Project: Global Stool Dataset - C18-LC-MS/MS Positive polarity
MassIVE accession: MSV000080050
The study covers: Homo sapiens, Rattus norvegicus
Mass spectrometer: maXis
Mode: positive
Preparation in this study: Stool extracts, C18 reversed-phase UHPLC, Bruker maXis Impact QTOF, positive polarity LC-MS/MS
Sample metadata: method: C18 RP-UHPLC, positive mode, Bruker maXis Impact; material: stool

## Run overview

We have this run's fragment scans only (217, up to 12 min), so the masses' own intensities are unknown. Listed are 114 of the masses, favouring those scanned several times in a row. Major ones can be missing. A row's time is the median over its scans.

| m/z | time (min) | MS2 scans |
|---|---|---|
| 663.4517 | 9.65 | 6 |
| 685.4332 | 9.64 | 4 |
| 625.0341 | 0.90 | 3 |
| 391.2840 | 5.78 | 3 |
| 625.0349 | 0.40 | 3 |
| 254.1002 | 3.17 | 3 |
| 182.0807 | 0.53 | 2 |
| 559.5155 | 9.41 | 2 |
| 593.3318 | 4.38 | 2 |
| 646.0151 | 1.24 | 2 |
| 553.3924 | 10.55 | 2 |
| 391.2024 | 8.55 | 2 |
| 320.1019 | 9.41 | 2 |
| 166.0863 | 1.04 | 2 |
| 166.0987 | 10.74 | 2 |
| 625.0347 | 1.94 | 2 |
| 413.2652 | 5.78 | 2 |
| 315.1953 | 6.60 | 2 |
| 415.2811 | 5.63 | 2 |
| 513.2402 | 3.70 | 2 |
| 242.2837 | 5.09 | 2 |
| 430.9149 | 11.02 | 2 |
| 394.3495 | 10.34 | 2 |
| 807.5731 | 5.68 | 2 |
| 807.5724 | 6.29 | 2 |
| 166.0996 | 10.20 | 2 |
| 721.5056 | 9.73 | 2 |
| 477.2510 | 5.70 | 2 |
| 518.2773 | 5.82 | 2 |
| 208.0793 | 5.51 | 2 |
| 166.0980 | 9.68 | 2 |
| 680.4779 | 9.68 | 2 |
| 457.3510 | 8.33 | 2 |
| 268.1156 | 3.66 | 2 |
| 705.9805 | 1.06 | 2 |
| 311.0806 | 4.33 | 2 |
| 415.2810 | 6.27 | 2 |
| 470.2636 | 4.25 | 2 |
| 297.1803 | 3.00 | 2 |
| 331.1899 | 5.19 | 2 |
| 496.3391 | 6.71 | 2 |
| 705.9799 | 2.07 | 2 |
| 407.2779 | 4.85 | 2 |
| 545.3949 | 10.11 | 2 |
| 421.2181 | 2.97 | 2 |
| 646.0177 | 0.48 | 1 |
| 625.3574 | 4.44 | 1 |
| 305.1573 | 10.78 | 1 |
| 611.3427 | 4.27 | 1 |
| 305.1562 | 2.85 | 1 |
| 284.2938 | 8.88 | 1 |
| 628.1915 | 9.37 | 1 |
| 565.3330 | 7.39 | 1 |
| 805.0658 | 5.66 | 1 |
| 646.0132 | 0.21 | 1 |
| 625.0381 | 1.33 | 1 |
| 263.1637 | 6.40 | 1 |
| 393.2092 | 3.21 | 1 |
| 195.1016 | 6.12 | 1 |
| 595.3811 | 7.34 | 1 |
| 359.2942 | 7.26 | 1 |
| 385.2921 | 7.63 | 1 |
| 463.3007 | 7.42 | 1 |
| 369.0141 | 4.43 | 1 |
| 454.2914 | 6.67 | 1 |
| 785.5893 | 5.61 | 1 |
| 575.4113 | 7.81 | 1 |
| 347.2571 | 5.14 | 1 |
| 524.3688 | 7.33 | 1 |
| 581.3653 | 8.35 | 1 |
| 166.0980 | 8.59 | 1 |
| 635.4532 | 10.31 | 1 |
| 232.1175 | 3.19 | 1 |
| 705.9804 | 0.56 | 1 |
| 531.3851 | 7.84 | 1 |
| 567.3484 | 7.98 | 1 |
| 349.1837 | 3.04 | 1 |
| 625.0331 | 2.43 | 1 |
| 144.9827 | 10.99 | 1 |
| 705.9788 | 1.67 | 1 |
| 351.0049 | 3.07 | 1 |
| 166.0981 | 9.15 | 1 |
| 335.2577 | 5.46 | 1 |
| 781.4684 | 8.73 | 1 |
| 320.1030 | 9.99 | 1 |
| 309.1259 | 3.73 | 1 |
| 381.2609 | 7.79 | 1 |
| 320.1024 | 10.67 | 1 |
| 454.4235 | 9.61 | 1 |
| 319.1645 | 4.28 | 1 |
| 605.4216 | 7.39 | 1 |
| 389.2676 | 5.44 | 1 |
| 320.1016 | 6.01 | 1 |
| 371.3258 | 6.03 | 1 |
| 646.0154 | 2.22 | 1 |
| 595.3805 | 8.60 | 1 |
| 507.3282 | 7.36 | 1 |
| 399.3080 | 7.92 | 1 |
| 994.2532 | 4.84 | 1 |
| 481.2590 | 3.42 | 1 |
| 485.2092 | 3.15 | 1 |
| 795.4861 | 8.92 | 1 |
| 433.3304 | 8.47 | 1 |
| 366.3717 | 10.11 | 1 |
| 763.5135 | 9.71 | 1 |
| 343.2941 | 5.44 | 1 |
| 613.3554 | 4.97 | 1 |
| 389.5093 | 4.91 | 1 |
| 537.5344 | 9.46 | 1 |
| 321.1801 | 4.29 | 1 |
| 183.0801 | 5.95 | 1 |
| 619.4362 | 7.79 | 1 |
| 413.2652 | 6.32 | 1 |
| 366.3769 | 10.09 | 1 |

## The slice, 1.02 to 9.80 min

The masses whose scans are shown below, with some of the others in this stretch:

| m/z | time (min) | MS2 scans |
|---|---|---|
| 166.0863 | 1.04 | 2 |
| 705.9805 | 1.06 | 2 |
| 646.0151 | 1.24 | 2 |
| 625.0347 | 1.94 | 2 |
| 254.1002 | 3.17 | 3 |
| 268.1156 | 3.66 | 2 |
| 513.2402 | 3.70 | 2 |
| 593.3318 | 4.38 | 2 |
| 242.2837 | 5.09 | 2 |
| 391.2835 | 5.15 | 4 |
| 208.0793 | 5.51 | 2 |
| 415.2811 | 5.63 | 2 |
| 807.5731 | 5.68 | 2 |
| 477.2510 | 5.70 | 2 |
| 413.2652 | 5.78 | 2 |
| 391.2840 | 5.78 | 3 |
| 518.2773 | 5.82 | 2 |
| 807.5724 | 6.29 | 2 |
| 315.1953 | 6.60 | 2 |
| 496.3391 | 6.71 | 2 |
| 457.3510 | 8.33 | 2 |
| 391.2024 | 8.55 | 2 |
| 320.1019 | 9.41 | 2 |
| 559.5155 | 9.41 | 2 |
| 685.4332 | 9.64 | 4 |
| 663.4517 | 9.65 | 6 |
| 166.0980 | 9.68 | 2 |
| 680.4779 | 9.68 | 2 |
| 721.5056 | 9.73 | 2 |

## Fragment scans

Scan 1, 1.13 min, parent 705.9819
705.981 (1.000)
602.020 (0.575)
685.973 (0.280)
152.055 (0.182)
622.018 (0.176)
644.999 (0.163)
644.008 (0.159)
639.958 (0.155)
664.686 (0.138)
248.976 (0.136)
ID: Level 4: C19H22FNO20S2 | [M+K]+.
Annotated peaks: 705.981 C19H22FKNO20S2+ (precursor); 685.973 C19H21KNO20S2+; 622.018 C18H21FNO18S2+; 602.020 C17H22FKNO17S+

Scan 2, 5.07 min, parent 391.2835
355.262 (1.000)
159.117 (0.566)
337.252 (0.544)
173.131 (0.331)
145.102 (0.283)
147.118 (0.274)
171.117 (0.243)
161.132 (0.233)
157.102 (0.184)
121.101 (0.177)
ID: C24H39O4+; most likely C24H38O4 as [M+H]+. No structure assigned. Class: Steroids and steroid derivatives.
Annotated peaks: 355.262 C24H35O2+; 337.252 C24H33O+; 173.131 C13H17+; 171.117 C13H15+; 161.132 C12H17+; 159.117 C12H15+; 147.118 C11H15+; 145.102 C11H13+; 121.101 C9H13+
Structure candidates, most likely first: CC(CCC(=O)O)C1CCC2C3CC(=O)C4CC(O)CCC4(C)C3CCC12C as [M+H]+ 0.16; 3beta,7beta-Dihydroxychol-5-en-24-oic Acid, CC(CCC(=O)O)C1CCC2C3C(O)C=C4CC(O)CCC4(C)C3CCC12C as [M+H]+ 0.06; Muricholic acid, CC(CCC(=O)O)C1CCC2C3C(O)C(O)C4CC(O)CCC4(C)C3CCC12C as [M+H-H2O]+ 0.04; 12alpha-hydroxy-3-oxo-5beta-cholan-24-oate, CC(CCC(=O)O)C1CCC2C3CCC4CC(=O)CCC4(C)C3CC(O)C12C as [M+H]+ 0.04; something else 0.70

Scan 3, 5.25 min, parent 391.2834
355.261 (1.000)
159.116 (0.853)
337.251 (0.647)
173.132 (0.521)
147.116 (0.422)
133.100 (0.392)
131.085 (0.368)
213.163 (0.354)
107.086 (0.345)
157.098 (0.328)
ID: Composition C24H39O4+; not identified further. Class: Steroids and steroid derivatives.
Annotated peaks: 355.261 C24H35O2+; 337.251 C24H33O+; 213.163 C16H21+; 173.132 C13H17+; 159.116 C12H15+; 147.116 C11H15+; 133.100 C10H13+; 131.085 C10H11+; 107.086 C8H11+

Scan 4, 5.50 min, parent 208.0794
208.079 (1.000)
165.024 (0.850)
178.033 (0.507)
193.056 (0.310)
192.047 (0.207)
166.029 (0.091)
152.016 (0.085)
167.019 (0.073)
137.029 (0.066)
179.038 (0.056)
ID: C11H14NOS+; most likely C11H13NOS as [M+H]+. No structure assigned.
Annotated peaks: 208.079 C11H14NOS+ (precursor); 192.047 C10H10NOS+; 178.033 C9H8NOS+; 152.016 C7H6NOS+

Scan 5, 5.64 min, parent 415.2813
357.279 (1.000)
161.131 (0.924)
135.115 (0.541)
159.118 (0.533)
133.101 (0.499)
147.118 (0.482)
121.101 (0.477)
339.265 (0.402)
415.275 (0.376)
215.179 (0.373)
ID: Composition C24H40NaO4+; not identified further. Class: Steroids and steroid derivatives.
Annotated peaks: 357.279 C24H37O2+; 215.179 C16H23+; 161.131 C12H17+; 159.118 C12H15+; 147.118 C11H15+; 133.101 C10H13+; 121.101 C9H13+

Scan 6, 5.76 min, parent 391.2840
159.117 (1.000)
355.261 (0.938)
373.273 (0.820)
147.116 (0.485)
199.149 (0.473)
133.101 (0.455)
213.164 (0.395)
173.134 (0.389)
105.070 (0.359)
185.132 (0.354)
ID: C24H39O4+; most likely C24H38O4 as [M+H]+. No structure assigned. Class: Steroids and steroid derivatives.
Annotated peaks: 373.273 C24H37O3+; 355.261 C24H35O2+; 213.164 C16H21+; 199.149 C15H19+; 185.132 C14H17+; 159.117 C12H15+; 147.116 C11H15+; 133.101 C10H13+; 105.070 C8H9+
Structure candidates for C24H38O4 [M+H]+, most likely first: CC(CCC(=O)O)C1CCC2C3CC(=O)C4CC(O)CCC4(C)C3CCC12C 0.09; 3beta,7beta-Dihydroxychol-5-en-24-oic Acid, CC(CCC(=O)O)C1CCC2C3C(O)C=C4CC(O)CCC4(C)C3CCC12C 0.05; something else 0.86

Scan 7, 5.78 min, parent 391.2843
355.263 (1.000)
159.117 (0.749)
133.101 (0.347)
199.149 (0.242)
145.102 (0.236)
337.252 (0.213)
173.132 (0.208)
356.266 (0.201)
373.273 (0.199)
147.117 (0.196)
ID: C24H39O4+; most likely C24H38O4 as [M+H]+. No structure assigned. Class: Steroids and steroid derivatives.
Annotated peaks: 373.273 C24H37O3+; 355.263 C24H35O2+; 337.252 C24H33O+; 199.149 C15H19+; 173.132 C13H17+; 159.117 C12H15+; 147.117 C11H15+; 145.102 C11H13+; 133.101 C10H13+
Structure candidates for C24H38O4 [M+H]+, most likely first: CC(CCC(=O)O)C1CCC2C3CC(=O)C4CC(O)CCC4(C)C3CCC12C 0.09; 3beta,7beta-Dihydroxychol-5-en-24-oic Acid, CC(CCC(=O)O)C1CCC2C3C(O)C=C4CC(O)CCC4(C)C3CCC12C 0.05; something else 0.86

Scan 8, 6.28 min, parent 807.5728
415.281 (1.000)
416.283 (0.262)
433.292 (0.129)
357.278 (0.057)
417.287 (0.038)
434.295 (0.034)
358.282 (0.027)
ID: Composition C48H80NaO8+; not identified further. Class: Steroids and steroid derivatives.

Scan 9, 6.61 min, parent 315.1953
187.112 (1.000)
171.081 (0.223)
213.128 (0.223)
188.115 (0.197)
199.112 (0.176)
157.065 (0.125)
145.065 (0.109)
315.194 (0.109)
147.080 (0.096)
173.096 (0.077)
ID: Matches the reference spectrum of 1,4a-dimethyl-9-oxo-7-propan-2-yl-3,4,10,10a-tetrahydro-2H-phenanthrene-1-carboxylic acid. Formula C20H26O3, ion [M+H]+, structure CC(C)c1ccc2c(c1)C(=O)CC1C(C)(C(=O)O)CCCC21C. Compound class: Lipids and lipid-like molecules / Prenol lipids.
Annotated peaks: 315.194 C20H27O3+ (precursor); 213.128 C15H17O+; 199.112 C14H15O+; 187.112 C13H15O+; 173.096 C12H13O+; 171.081 C12H11O+; 157.065 C11H9O+; 147.080 C10H11O+; 145.065 C10H9O+

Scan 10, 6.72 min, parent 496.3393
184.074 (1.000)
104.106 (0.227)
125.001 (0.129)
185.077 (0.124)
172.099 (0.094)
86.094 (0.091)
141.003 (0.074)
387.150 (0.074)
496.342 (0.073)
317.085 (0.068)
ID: LPC 16:0, C24H50NO7P, [M+H]+; lysophosphatidylcholine by its class-specific fragments. Branching and the place of the chain on the backbone are not determined.
Annotated peaks: 496.342 C24H51NO7P+ (precursor); 125.001 C2H6O4P+; 104.106 C5H14NO+

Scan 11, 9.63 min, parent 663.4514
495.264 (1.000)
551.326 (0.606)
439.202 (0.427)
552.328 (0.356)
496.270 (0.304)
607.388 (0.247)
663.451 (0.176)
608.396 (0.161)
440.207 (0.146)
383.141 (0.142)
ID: [M+H]+, C42H63O4P, CC(C)(C)c1ccc(OP(=O)(Oc2ccc(C(C)(C)C)cc2C(C)(C)C)Oc2ccc(C(C)(C)C)cc2C(C)(C)C)c(C(C)(C)C)c1, Tris(2,4-di-tert-butylphenyl)phosphate [level 2]. Class: Organic phosphoric acids and derivatives.
Annotated peaks: 663.451 C42H64O4P+ (precursor); 607.388 C38H56O4P+; 551.326 C34H48O4P+; 495.264 C30H40O4P+; 439.202 C26H32O4P+; 383.141 C22H24O4P+

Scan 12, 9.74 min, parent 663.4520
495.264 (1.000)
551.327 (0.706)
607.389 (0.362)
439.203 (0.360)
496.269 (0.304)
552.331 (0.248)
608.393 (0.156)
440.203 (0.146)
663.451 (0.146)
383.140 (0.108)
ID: Tris(2,4-di-tert-butylphenyl)phosphate, C42H63O4P, [M+H]+, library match (level 2). SMILES CC(C)(C)c1ccc(OP(=O)(Oc2ccc(C(C)(C)C)cc2C(C)(C)C)Oc2ccc(C(C)(C)C)cc2C(C)(C)C)c(C(C)(C)C)c1 Isomers are not excluded. Belongs to Organic phosphoric acids and derivatives.
Annotated peaks: 663.451 C42H64O4P+ (precursor); 607.389 C38H56O4P+; 551.327 C34H48O4P+; 495.264 C30H40O4P+; 439.203 C26H32O4P+; 383.140 C22H24O4P+

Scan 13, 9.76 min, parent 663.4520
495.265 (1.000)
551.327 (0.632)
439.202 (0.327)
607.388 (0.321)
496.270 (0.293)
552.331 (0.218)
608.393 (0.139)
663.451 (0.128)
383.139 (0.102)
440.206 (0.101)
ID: [M+H]+, C42H63O4P, CC(C)(C)c1ccc(OP(=O)(Oc2ccc(C(C)(C)C)cc2C(C)(C)C)Oc2ccc(C(C)(C)C)cc2C(C)(C)C)c(C(C)(C)C)c1, Tris(2,4-di-tert-butylphenyl)phosphate [level 2] Stereochemistry is not determined. (Organic acids and derivatives > Organic phosphoric acids and derivatives).
Annotated peaks: 663.451 C42H64O4P+ (precursor); 607.388 C38H56O4P+; 551.327 C34H48O4P+; 495.265 C30H40O4P+; 439.202 C26H32O4P+; 383.139 C22H24O4P+

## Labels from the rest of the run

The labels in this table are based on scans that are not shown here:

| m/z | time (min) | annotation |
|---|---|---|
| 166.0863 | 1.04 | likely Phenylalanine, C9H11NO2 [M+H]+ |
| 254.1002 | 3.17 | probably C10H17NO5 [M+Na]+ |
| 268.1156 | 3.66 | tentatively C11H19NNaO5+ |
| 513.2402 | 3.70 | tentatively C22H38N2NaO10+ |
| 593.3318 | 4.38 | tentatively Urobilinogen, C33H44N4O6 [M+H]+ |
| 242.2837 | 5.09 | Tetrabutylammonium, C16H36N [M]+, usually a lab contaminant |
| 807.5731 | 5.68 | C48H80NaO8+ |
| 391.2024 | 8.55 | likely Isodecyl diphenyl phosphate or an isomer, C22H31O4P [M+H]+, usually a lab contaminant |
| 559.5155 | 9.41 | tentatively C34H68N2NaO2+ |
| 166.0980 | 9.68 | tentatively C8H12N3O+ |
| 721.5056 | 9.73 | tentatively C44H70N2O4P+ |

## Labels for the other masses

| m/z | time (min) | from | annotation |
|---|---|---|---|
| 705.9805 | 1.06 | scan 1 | probably C19H22FNO20S2 [M+K]+ |
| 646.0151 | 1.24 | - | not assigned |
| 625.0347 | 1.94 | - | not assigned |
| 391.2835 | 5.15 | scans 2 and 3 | probably C24H38O4 [M+H]+ |
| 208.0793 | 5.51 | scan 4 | probably C11H13NOS [M+H]+ |
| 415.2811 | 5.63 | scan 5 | C24H40NaO4+ |
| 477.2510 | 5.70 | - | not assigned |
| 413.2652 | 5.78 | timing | probably [M+Na]+ of the molecule that gives 391.2840 (C24H38O4) |
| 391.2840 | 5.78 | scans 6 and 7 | probably C24H38O4 [M+H]+ |
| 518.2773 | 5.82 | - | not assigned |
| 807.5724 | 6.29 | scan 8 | C48H80NaO8+ |
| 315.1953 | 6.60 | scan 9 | putatively 1,4a-dimethyl-9-oxo-7-propan-2-yl-3,4,10,10a-tetrahydro-2H-phenanthrene-1-carboxylic acid, C20H26O3 [M+H]+ |
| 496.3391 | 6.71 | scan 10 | LPC 16:0, C24H50NO7P [M+H]+ |
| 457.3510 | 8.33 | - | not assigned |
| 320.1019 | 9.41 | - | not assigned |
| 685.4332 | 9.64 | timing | probably [M+Na]+ of the molecule that gives 663.4517 (putatively Tris(2,4-di-tert-butylphenyl)phosphate), usually a lab contaminant |
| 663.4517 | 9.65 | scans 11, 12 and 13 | putatively Tris(2,4-di-tert-butylphenyl)phosphate, C42H63O4P [M+H]+, usually a lab contaminant |
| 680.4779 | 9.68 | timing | probably [M+NH4]+ of the molecule that gives 663.4517 (putatively Tris(2,4-di-tert-butylphenyl)phosphate), usually a lab contaminant |

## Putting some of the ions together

- At 5.78 min, 2 masses probably come from one molecule, C24H38O4: 391.2840 [M+H]+ and 413.2652 [M+Na]+.
- At 9.65 min, 3 masses probably come from one molecule, putatively Tris(2,4-di-tert-butylphenyl)phosphate (C42H63O4P), usually a lab contaminant: 663.4517 [M+H]+, 685.4332 [M+Na]+ and 680.4779 [M+NH4]+.